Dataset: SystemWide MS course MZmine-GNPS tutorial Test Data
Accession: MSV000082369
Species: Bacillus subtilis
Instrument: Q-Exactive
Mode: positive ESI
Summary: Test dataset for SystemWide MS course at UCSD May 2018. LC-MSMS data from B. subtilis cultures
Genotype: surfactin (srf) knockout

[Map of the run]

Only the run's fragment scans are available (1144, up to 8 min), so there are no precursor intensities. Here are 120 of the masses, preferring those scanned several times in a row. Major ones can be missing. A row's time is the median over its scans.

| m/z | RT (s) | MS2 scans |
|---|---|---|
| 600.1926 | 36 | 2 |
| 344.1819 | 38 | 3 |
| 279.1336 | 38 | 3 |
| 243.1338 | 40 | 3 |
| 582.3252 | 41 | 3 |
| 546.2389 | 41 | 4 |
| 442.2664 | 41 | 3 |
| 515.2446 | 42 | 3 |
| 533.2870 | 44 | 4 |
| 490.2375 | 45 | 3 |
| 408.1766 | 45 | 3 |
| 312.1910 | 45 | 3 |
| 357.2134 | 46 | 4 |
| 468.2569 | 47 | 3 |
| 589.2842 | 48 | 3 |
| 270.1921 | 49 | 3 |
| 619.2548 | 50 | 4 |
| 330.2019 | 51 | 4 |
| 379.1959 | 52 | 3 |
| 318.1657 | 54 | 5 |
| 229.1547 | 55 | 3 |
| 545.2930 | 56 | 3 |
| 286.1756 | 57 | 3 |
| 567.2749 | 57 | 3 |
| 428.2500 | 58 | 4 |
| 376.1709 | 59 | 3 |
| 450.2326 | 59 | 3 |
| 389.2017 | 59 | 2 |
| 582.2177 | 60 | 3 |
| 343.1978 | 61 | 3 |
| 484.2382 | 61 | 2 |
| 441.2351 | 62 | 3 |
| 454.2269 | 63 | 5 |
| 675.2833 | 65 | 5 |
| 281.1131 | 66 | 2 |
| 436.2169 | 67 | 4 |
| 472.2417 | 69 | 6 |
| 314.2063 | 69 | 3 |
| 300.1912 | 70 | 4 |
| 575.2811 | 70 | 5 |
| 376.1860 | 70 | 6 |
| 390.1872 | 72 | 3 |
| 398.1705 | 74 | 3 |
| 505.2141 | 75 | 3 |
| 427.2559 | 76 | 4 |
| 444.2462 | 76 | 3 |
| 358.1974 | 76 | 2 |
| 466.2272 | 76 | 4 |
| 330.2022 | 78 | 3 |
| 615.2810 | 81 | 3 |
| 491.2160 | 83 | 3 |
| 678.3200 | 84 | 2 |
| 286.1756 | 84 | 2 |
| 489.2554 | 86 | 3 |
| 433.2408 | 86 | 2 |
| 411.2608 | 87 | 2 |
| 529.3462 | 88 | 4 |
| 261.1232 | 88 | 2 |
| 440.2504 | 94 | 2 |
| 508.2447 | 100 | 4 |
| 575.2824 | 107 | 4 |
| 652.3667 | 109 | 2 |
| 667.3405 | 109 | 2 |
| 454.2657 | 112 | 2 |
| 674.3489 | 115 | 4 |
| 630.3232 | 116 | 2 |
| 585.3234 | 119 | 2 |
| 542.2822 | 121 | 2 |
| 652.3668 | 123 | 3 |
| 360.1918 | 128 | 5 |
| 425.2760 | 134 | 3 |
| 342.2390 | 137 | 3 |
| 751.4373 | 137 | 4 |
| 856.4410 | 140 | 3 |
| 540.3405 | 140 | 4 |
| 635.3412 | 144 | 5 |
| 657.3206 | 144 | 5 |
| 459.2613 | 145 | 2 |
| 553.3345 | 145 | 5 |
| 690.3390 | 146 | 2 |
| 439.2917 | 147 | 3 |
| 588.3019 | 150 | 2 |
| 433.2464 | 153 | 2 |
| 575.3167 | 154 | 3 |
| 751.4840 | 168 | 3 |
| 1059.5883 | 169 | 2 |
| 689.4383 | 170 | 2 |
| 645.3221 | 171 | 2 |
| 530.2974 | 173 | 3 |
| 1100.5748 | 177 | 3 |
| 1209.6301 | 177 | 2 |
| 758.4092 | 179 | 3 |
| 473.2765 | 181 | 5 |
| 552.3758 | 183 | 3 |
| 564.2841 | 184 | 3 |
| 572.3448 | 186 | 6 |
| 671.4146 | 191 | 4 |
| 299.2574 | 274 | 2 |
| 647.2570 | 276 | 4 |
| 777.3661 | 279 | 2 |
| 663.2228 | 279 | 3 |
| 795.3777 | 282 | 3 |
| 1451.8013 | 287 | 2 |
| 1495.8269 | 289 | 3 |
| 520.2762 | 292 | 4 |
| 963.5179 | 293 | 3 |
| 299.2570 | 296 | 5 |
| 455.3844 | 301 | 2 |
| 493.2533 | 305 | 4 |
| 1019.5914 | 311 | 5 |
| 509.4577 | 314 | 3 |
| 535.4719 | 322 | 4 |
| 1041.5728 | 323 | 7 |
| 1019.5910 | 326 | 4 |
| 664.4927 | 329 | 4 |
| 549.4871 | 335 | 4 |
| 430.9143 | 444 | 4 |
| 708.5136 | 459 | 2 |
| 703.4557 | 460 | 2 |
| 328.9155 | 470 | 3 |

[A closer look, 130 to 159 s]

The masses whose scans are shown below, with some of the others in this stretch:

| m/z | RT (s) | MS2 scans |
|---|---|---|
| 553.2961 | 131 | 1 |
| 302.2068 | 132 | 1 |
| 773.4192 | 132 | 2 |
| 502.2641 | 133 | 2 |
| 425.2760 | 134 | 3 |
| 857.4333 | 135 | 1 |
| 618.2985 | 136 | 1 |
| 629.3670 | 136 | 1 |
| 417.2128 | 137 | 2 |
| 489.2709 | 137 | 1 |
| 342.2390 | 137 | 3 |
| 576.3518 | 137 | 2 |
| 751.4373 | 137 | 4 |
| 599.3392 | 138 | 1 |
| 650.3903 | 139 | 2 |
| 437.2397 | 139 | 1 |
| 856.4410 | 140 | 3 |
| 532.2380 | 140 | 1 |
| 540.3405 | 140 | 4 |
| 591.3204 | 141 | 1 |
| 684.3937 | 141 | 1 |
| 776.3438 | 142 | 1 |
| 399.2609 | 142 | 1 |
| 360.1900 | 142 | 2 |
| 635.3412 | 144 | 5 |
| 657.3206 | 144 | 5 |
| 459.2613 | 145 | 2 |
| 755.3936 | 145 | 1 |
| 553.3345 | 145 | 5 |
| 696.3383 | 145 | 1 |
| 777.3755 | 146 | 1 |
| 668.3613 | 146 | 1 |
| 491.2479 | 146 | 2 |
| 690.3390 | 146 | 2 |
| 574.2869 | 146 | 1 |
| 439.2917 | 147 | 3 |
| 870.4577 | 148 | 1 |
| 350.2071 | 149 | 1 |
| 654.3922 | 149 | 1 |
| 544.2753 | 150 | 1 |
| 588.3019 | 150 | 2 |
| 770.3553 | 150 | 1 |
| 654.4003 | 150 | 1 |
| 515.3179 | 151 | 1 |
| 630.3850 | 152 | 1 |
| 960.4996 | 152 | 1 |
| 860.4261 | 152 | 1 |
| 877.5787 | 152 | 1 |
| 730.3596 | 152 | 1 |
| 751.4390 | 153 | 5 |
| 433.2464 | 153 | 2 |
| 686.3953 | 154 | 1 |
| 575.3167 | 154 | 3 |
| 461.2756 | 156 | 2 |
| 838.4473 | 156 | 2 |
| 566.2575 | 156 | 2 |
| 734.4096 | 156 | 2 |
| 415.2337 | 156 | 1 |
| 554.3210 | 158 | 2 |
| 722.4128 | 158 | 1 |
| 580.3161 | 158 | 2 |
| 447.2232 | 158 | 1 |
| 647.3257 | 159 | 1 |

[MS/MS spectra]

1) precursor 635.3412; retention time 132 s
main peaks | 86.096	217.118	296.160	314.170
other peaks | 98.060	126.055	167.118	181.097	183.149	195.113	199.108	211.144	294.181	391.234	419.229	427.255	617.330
Likely formula C30H46N6O9 ([M+H]+, ion C30H47N6O9+). Estimated probability 0.94. Class: Polypeptides.
Ranked candidates for C30H46N6O9 [M+H]+:
  CC(C)CC(NC(=O)C1CCCN1C(=O)C1CCC(=O)N1)C(=O)N1CCCC1C(=O)N1CCCC1C(=O)NC(C(=O)O)C(C)O (in silico) 0.13
  CCC(C)C(NC(=O)C1CCCN1C(=O)C1CCC(=O)N1)C(=O)N1CCCC1C(=O)N1CCCC1C(=O)NC(C(=O)O)C(C)O (in silico) 0.03
  other 0.84
Peak formulas, by exact mass:
  617.330 C30H45N6O8+ (loss of H2O)
  427.255 C20H35N4O6+
  314.170 C14H24N3O5+
  296.160 C14H22N3O4+
  217.118 C9H17N2O4+
  211.144 C11H19N2O2+
  199.108 C9H15N2O3+
  195.113 C10H15N2O2+
  183.149 C10H19N2O+
  126.055 C6H8NO2+
  86.096 C5H12N+

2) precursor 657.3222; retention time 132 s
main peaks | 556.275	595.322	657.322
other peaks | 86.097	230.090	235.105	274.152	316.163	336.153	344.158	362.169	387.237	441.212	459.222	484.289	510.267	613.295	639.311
Elutes with scan 1, and the two masses fit one molecule, C30H46N6O9, as [M+H]+ there and [M+Na]+ here. So this ion is probably C30H46N6NaO9+.
Ranked candidates for C30H46N6O9 [M+Na]+:
  CC(C)CC(NC(=O)C1CCCN1C(=O)C1CCC(=O)N1)C(=O)N1CCCC1C(=O)N1CCCC1C(=O)NC(C(=O)O)C(C)O (in silico) 0.13
  CCC(C)C(NC(=O)C1CCCN1C(=O)C1CCC(=O)N1)C(=O)N1CCCC1C(=O)N1CCCC1C(=O)NC(C(=O)O)C(C)O (in silico) 0.07
  other 0.80
Peak formulas, by exact mass:
  657.322 C30H46N6NaO9+ (precursor)
  639.311 C30H44N6NaO8+ (loss of H2O)
  613.295 C28H42N6NaO8+ (loss of C2H4O)
  595.322 C29H44N6NaO6+ (loss of CH2O3)
  362.169 C16H25N3NaO5+
  316.163 C15H23N3NaO3+
  235.105 C10H16N2NaO3+

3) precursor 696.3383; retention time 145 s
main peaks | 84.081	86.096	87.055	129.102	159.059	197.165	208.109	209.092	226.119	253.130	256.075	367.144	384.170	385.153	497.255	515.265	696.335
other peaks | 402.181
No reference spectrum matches. Formula: undetermined. Fragments with one fitting formula: 129.102 C6H13N2O+, 87.055 C3H7N2O+, 86.096 C5H12N+, 84.081 C5H10N+.

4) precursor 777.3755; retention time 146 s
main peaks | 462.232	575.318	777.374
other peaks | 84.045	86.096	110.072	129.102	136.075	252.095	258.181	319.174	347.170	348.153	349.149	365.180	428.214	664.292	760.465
Best ion formula, uncertain: C33H54N8NaO12+. Estimated probability 0.74.
Peak formulas, by exact mass:
  777.374 C33H54N8NaO12+ (precursor)
  258.181 C12H24N3O3+
  136.075 C8H10NO+
  129.102 C6H13N2O+
  110.072 C5H8N3+
  86.096 C5H12N+
  84.045 C4H6NO+

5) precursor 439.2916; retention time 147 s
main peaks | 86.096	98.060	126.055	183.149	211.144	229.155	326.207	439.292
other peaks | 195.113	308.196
Likely formula C22H38N4O5 ([M+H]+, ion C22H39N4O5+). Estimated probability 0.98.
Ranked candidates for C22H38N4O5 [M+H]+:
  CC(C)CC(N)C(=O)N1CCCC1C(=O)N1CCCC1C(=O)NC(CC(C)C)C(=O)O 0.09
  CCC(C)C(N)C(=O)N1CCCC1C(=O)N1CCCC1C(=O)NC(CC(C)C)C(=O)O (in silico) 0.07
  CCC(C)C(NC(=O)C1CCCN1C(=O)C1CCCN1C(=O)C(N)CC(C)C)C(=O)O (in silico) 0.04
  CCC(C)C(N)C(=O)N1CCCC1C(=O)N1CCCC1C(=O)NC(C(=O)O)C(C)CC (in silico) 0.04
  other 0.76
Peak formulas, by exact mass:
  439.292 C22H39N4O5+ (precursor)
  326.207 C16H28N3O4+
  229.155 C11H21N2O3+
  211.144 C11H19N2O2+
  195.113 C10H15N2O2+
  183.149 C10H19N2O+
  126.055 C6H8NO2+
  98.060 C5H8NO+
  86.096 C5H12N+

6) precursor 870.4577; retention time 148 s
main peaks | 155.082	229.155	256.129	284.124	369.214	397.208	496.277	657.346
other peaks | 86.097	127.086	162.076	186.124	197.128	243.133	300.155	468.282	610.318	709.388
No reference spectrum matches. Formula: undetermined. Fragments with one fitting formula: 162.076 C6H12NO4+, 155.082 C7H11N2O2+, 127.086 C6H11N2O+, 86.097 C5H12N+.

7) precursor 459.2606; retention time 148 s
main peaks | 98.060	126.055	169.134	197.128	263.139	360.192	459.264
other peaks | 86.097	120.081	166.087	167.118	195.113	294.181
Likely formula C24H34N4O5 ([M+H]+, ion C24H35N4O5+). Estimated probability 1.00. Class: Polypeptides.
Ranked candidates for C24H34N4O5 [M+H]+:
  CC(C)C(N)C(=O)N1CCCC1C(=O)N1CCCC1C(=O)NC(Cc1ccccc1)C(=O)O (in silico) 0.21
  other 0.79
Peak formulas, by exact mass:
  459.264 C24H35N4O5+ (precursor)
  360.192 C19H26N3O4+ (loss of C5H9NO)
  263.139 C14H19N2O3+
  197.128 C10H17N2O2+
  195.113 C10H15N2O2+
  169.134 C9H17N2O+
  126.055 C6H8NO2+
  98.060 C5H8NO+

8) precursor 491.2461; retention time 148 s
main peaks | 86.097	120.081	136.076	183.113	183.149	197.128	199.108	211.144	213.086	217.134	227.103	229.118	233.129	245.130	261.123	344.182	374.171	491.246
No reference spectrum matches. Formula: undetermined. Fragments with one fitting formula: 136.076 C8H10NO+, 120.081 C8H10N+, 86.097 C5H12N+.

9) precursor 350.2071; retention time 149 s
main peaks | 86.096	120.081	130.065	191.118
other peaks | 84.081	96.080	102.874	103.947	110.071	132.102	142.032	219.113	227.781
Likely formula C18H27N3O4 ([M+H]+, ion C18H28N3O4+). Estimated probability 0.95.
Ranked candidates for C18H27N3O4 [M+H]+:
  Ala-Phe-Leu, CC(C)CC(NC(=O)C(Cc1ccccc1)NC(=O)C(C)N)C(=O)O 0.16
  Ala-Phe-Ile, CCC(C)C(NC(=O)C(Cc1ccccc1)NC(=O)C(C)N)C(=O)O 0.12
  other 0.72
Peak formulas, by exact mass:
  219.113 C12H15N2O2+
  191.118 C11H15N2O+
  132.102 C6H14NO2+
  130.065 C9H8N+
  120.081 C8H10N+
  110.071 C5H8N3+
  86.096 C5H12N+
  84.081 C5H10N+

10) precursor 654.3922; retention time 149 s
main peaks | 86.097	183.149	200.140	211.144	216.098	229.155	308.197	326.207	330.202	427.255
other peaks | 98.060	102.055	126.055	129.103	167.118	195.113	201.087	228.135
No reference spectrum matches. Formula: undetermined. Fragments with one fitting formula: 126.055 C6H8NO2+, 98.060 C5H8NO+, 86.097 C5H12N+.

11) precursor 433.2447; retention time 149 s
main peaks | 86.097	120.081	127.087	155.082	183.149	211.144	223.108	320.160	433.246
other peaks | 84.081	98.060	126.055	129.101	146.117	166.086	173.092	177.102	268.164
Likely formula C22H32N4O5 ([M+H]+, ion C22H33N4O5+). Estimated probability 0.97. Class: Polypeptides.
Peak formulas, by exact mass:
  433.246 C22H33N4O5+ (precursor)
  320.160 C16H22N3O4+
  223.108 C11H15N2O3+
  211.144 C11H19N2O2+
  183.149 C10H19N2O+
  166.086 C9H12NO2+
  155.082 C7H11N2O2+
  127.087 C6H11N2O+
  120.081 C8H10N+
  86.097 C5H12N+

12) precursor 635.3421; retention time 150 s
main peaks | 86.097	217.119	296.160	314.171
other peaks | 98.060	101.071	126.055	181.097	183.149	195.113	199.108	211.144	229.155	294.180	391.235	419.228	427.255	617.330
Likely formula C30H46N6O9 ([M+H]+, ion C30H47N6O9+). Estimated probability 0.94. Class: Polypeptides.
Ranked candidates for C30H46N6O9 [M+H]+:
  CC(C)CC(NC(=O)C1CCCN1C(=O)C1CCC(=O)N1)C(=O)N1CCCC1C(=O)N1CCCC1C(=O)NC(C(=O)O)C(C)O (in silico) 0.13
  CCC(C)C(NC(=O)C1CCCN1C(=O)C1CCC(=O)N1)C(=O)N1CCCC1C(=O)N1CCCC1C(=O)NC(C(=O)O)C(C)O (in silico) 0.03
  other 0.84
Peak formulas, by exact mass:
  617.330 C30H45N6O8+ (loss of H2O)
  427.255 C20H35N4O6+
  314.171 C14H24N3O5+
  296.160 C14H22N3O4+
  217.119 C9H17N2O4+
  211.144 C11H19N2O2+
  199.108 C9H15N2O3+
  195.113 C10H15N2O2+
  183.149 C10H19N2O+
  126.055 C6H8NO2+
  86.097 C5H12N+

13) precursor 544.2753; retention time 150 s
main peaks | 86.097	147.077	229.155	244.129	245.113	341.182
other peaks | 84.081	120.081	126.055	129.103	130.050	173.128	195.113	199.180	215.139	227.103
Best ion formula, uncertain: C27H38N5O7+. Estimated probability 0.51.
Peak formulas, by exact mass:
  341.182 C15H25N4O5+
  245.113 C10H17N2O5+
  244.129 C10H18N3O4+
  229.155 C11H21N2O3+
  227.103 C10H15N2O4+
  199.180 C11H23N2O+
  195.113 C10H15N2O2+
  147.077 C5H11N2O3+
  130.050 C5H8NO3+
  129.103 C6H13N2O+
  126.055 C6H8NO2+
  120.081 C8H10N+
  86.097 C5H12N+
  84.081 C5H10N+

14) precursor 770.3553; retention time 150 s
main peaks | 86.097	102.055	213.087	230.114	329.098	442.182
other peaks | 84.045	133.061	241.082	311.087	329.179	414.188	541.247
Likely formula C33H51N7O14 ([M+H]+, ion C33H52N7O14+). Estimated probability 0.77. Class: Carboxylic acids and derivatives.
Peak formulas, by exact mass:
  329.098 C13H17N2O8+
  311.087 C13H15N2O7+
  230.114 C9H16N3O4+
  133.061 C4H9N2O3+
  102.055 C4H8NO2+
  86.097 C5H12N+

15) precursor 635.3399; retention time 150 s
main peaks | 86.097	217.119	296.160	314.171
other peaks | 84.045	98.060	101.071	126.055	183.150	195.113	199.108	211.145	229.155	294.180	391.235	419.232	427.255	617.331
Likely formula C30H46N6O9 ([M+H]+, ion C30H47N6O9+). Estimated probability 0.94. Class: Polypeptides.
Ranked candidates for C30H46N6O9 [M+H]+:
  CC(C)CC(NC(=O)C1CCCN1C(=O)C1CCC(=O)N1)C(=O)N1CCCC1C(=O)N1CCCC1C(=O)NC(C(=O)O)C(C)O (in silico) 0.13
  CCC(C)C(NC(=O)C1CCCN1C(=O)C1CCC(=O)N1)C(=O)N1CCCC1C(=O)N1CCCC1C(=O)NC(C(=O)O)C(C)O (in silico) 0.03
  other 0.84
Peak formulas, by exact mass:
  617.331 C30H45N6O8+ (loss of H2O)
  427.255 C20H35N4O6+
  314.171 C14H24N3O5+
  296.160 C14H22N3O4+
  217.119 C9H17N2O4+
  211.145 C11H19N2O2+
  199.108 C9H15N2O3+
  183.150 C10H19N2O+
  126.055 C6H8NO2+
  101.071 C4H9N2O+
  86.097 C5H12N+
  84.045 C4H6NO+

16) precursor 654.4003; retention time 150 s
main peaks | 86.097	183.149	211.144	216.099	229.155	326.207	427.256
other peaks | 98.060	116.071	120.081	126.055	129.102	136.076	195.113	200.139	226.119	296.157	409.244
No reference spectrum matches. Formula: undetermined. Fragments with one fitting formula: 136.076 C8H10NO+, 126.055 C6H8NO2+, 86.097 C5H12N+.

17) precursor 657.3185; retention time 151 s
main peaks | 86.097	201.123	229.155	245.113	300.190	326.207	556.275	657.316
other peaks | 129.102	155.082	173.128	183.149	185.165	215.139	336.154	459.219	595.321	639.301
This mass peaks at the same time as that of scan 1, and together they fit one molecule, C30H46N6O9, as [M+H]+ there and [M+Na]+ here. From this scan alone: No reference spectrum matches. Formula: undetermined. Fragments with one fitting formula: 173.128 C8H17N2O2+, 155.082 C7H11N2O2+, 129.102 C6H13N2O+, 86.097 C5H12N+.

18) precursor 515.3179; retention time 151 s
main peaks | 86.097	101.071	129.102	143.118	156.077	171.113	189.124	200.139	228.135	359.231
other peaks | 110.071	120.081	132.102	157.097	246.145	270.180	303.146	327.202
Likely formula C23H42N6O7 ([M+H]+, ion C23H43N6O7+). Estimated probability 0.96.
Peak formulas, by exact mass:
  327.202 C15H27N4O4+
  270.180 C13H24N3O3+
  246.145 C10H20N3O4+
  228.135 C10H18N3O3+
  200.139 C9H18N3O2+
  189.124 C8H17N2O3+
  171.113 C8H15N2O2+
  157.097 C7H13N2O2+
  156.077 C6H10N3O2+
  143.118 C7H15N2O+
  132.102 C6H14NO2+
  129.102 C6H13N2O+
  120.081 C8H10N+
  110.071 C5H8N3+
  101.071 C4H9N2O+
  86.097 C5H12N+

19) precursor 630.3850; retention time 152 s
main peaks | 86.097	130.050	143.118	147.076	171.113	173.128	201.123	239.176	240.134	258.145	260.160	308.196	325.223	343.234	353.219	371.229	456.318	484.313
Likely formula C28H51N7O9 ([M+H]+, ion C28H52N7O9+). Estimated probability 0.97. Class: Carboxylic acids and derivatives.
Peak formulas, by exact mass:
  484.313 C23H42N5O6+
  353.219 C17H29N4O4+
  343.234 C16H31N4O4+
  308.196 C16H26N3O3+
  260.160 C11H22N3O4+
  258.145 C11H20N3O4+
  240.134 C11H18N3O3+
  239.176 C13H23N2O2+
  201.123 C9H17N2O3+
  173.128 C8H17N2O2+
  171.113 C8H15N2O2+
  147.076 C5H11N2O3+
  143.118 C7H15N2O+
  130.050 C5H8NO3+
  86.097 C5H12N+

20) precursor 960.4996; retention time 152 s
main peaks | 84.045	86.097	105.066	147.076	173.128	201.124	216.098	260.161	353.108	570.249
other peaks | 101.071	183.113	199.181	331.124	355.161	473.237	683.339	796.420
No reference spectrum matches. Formula: undetermined. Fragments with one fitting formula: 147.076 C5H11N2O3+, 105.066 C3H9N2O2+, 101.071 C4H9N2O+, 86.097 C5H12N+, 84.045 C4H6NO+.

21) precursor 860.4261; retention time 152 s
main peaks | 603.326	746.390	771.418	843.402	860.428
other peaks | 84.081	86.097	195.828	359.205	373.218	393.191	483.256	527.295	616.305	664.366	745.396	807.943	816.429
Likely formula C41H59N9O10 ([M+Na]+, ion C41H59N9NaO10+). Estimated probability 0.96.
Ranked candidates for C41H59N9O10 [M+Na]+:
  CCC(C)C(NC(=O)C1CCCN1C(=O)CNC(=O)C1CCCN1C(=O)C(Cc1ccccc1)NC(=O)C1CCCN1)C(=O)N1CCCC1C(=O)NC(CC(N)=O)C(=O)O 0.22
  CC(C)CC(NC(=O)C1CCCN1C(=O)CNC(=O)C1CCCN1C(=O)C(Cc1ccccc1)NC(=O)C1CCCN1)C(=O)N1CCCC1C(=O)NC(CC(N)=O)C(=O)O (in silico) 0.09
  other 0.69
Peak formulas, by exact mass:
  860.428 C41H59N9NaO10+ (precursor)
  843.402 C41H56N8NaO10+ (loss of NH3)
  746.390 C39H52N7O8+
  86.097 C5H12N+
  84.081 C5H10N+

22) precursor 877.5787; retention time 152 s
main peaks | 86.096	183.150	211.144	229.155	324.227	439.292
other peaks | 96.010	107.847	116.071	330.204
Ion formula C44H77N8O10+; adduct and structure open. Estimated probability 0.92. Class: Polypeptides.
Peak formulas, by exact mass:
  324.227 C17H30N3O3+
  229.155 C11H21N2O3+
  211.144 C11H19N2O2+
  183.150 C10H19N2O+
  116.071 C5H10NO2+
  86.096 C5H12N+

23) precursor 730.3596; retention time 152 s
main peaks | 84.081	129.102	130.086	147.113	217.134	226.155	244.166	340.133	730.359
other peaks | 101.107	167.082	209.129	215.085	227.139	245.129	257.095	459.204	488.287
Likely formula C35H51N7O8S ([M+H]+, ion C35H52N7O8S+). Estimated probability 0.96. Class: Carboxylic acids and derivatives.
Peak formulas, by exact mass:
  730.359 C35H52N7O8S+ (precursor)
  245.129 C14H17N2O2+
  244.166 C11H22N3O3+
  226.155 C11H20N3O2+
  217.134 C13H17N2O+
  209.129 C11H17N2O2+
  167.082 C8H11N2O2+
  147.113 C6H15N2O2+
  130.086 C6H12NO2+
  129.102 C6H13N2O+
  101.107 C5H13N2+
  84.081 C5H10N+

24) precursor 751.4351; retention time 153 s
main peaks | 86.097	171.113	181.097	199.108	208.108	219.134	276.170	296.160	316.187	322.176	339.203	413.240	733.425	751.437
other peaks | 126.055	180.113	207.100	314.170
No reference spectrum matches. Candidate ion formulas, none certain: C34H63N4O14+ 0.18. Losses from the precursor: H2O to 733.425. Fragments with one fitting formula: 171.113 C8H15N2O2+, 126.055 C6H8NO2+, 86.097 C5H12N+.

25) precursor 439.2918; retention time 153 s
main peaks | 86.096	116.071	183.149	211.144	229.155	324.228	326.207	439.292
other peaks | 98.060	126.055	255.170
Likely formula C22H38N4O5 ([M+H]+, ion C22H39N4O5+). Estimated probability 1.00. Class: Polypeptides.
Ranked candidates for C22H38N4O5 [M+H]+:
  CC(C)CC(N)C(=O)N1CCCC1C(=O)NC(CC(C)C)C(=O)N1CCCC1C(=O)O (in silico) 0.07
  CCC(C)C(N)C(=O)N1CCCC1C(=O)NC(CC(C)C)C(=O)N1CCCC1C(=O)O (in silico) 0.04
  CCC(C)C(NC(=O)C1CCCN1C(=O)C(N)CC(C)C)C(=O)N1CCCC1C(=O)O (in silico) 0.03
  other 0.86
Peak formulas, by exact mass:
  439.292 C22H39N4O5+ (precursor)
  326.207 C16H28N3O4+
  324.228 C17H30N3O3+
  229.155 C11H21N2O3+
  211.144 C11H19N2O2+
  183.149 C10H19N2O+
  126.055 C6H8NO2+
  116.071 C5H10NO2+
  98.060 C5H8NO+
  86.096 C5H12N+

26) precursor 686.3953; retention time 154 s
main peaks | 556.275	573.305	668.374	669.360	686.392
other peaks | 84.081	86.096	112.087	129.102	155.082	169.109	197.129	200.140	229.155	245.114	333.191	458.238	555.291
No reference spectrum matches. Formula: undetermined. Fragments with one fitting formula: 155.082 C7H11N2O2+, 129.102 C6H13N2O+, 112.087 C5H10N3+, 86.096 C5H12N+, 84.081 C5H10N+.

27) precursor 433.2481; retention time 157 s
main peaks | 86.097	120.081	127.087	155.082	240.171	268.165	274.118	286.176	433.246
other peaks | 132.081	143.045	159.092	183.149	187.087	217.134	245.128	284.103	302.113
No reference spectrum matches. Candidate ion formulas, none certain: C19H37N4O5S+ 0.17. Fragments with one fitting formula: 159.092 C10H11N2+, 155.082 C7H11N2O2+, 143.045 C5H7N2O3+, 132.081 C9H10N+, 127.087 C6H11N2O+, 120.081 C8H10N+, 86.097 C5H12N+.

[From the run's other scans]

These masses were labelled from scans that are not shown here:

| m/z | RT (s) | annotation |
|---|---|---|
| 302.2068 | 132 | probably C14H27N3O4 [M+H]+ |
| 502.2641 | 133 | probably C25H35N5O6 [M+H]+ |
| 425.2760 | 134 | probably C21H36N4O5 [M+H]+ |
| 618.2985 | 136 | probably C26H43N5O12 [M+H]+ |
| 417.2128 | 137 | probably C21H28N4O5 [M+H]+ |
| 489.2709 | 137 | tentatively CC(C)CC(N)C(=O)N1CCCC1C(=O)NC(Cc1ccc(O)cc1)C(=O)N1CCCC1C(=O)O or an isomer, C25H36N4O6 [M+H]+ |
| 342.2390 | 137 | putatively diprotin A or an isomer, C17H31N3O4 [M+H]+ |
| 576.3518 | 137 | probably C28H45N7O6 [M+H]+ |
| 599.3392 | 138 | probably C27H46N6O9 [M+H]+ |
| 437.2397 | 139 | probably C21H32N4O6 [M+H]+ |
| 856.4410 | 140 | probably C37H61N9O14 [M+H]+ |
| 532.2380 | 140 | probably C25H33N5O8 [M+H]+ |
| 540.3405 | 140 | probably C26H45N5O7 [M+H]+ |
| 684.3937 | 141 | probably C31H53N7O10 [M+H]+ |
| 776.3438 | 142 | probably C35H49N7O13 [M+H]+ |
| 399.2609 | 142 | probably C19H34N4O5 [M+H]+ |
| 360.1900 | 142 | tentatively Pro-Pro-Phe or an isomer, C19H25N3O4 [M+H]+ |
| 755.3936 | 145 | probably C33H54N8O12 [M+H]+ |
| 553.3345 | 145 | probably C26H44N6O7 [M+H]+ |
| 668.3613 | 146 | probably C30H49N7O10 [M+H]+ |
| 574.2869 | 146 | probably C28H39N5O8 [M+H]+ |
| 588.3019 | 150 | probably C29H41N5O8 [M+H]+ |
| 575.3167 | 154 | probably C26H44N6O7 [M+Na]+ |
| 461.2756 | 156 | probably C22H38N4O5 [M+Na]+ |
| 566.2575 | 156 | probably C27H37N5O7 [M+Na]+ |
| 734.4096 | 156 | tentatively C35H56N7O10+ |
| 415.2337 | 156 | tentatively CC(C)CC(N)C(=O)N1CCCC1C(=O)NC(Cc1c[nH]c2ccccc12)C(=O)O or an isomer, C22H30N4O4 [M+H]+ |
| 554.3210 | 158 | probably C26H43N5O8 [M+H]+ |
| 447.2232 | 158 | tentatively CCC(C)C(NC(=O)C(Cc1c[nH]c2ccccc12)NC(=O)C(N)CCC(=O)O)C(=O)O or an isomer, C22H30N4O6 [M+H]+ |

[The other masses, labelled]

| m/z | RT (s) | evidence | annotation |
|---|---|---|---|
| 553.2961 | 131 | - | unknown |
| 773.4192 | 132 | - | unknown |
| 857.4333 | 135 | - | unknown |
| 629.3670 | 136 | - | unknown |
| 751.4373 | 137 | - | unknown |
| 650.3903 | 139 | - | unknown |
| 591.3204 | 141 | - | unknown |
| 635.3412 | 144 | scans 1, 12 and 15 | probably C30H46N6O9 [M+H]+ |
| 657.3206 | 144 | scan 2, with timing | probably [M+Na]+ of the molecule that gives 635.3412 (C30H46N6O9) |
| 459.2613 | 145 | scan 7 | probably C24H34N4O5 [M+H]+ |
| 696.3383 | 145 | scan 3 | unknown |
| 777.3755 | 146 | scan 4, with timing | probably [M+Na]+ of the molecule that gives 755.3936 (C33H54N8O12) |
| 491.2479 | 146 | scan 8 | unknown |
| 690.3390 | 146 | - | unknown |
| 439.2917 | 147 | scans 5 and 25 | probably C22H38N4O5 [M+H]+ |
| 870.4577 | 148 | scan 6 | unknown |
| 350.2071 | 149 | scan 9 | probably C18H27N3O4 [M+H]+ |
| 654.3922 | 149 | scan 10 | unknown |
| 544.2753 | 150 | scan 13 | tentatively C27H38N5O7+ |
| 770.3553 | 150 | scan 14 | probably C33H51N7O14 [M+H]+ |
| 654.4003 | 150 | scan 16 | unknown |
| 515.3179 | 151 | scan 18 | probably C23H42N6O7 [M+H]+ |
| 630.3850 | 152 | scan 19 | probably C28H51N7O9 [M+H]+ |
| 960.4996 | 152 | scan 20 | unknown |
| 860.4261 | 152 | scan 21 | probably C41H59N9O10 [M+Na]+ |
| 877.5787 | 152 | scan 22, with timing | probably [2M+H]+ of the molecule that gives 461.2756 (C22H38N4O5) |
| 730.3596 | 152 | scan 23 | probably C35H51N7O8S [M+H]+ |
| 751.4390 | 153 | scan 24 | unknown |
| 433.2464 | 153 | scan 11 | probably C22H32N4O5 [M+H]+ |
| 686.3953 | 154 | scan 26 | unknown |
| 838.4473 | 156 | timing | probably [M+H]+ of the molecule that gives 860.4261 (C41H59N9O10) |
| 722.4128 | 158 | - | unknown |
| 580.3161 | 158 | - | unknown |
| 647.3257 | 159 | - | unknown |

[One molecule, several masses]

- At 144 s, 2 masses probably come from one molecule, C30H46N6O9: 635.3412 [M+H]+ and 657.3206 [M+Na]+.
- At 145 s, 2 masses probably come from one molecule, C33H54N8O12: 755.3936 [M+H]+ and 777.3755 [M+Na]+.
- At 152 s, 2 masses probably come from one molecule, C41H59N9O10: 860.4261 [M+Na]+ and 838.4473 [M+H]+.
- At 156 s, 2 masses probably come from one molecule, C22H38N4O5: 461.2756 [M+Na]+ and 877.5787 [2M+H]+.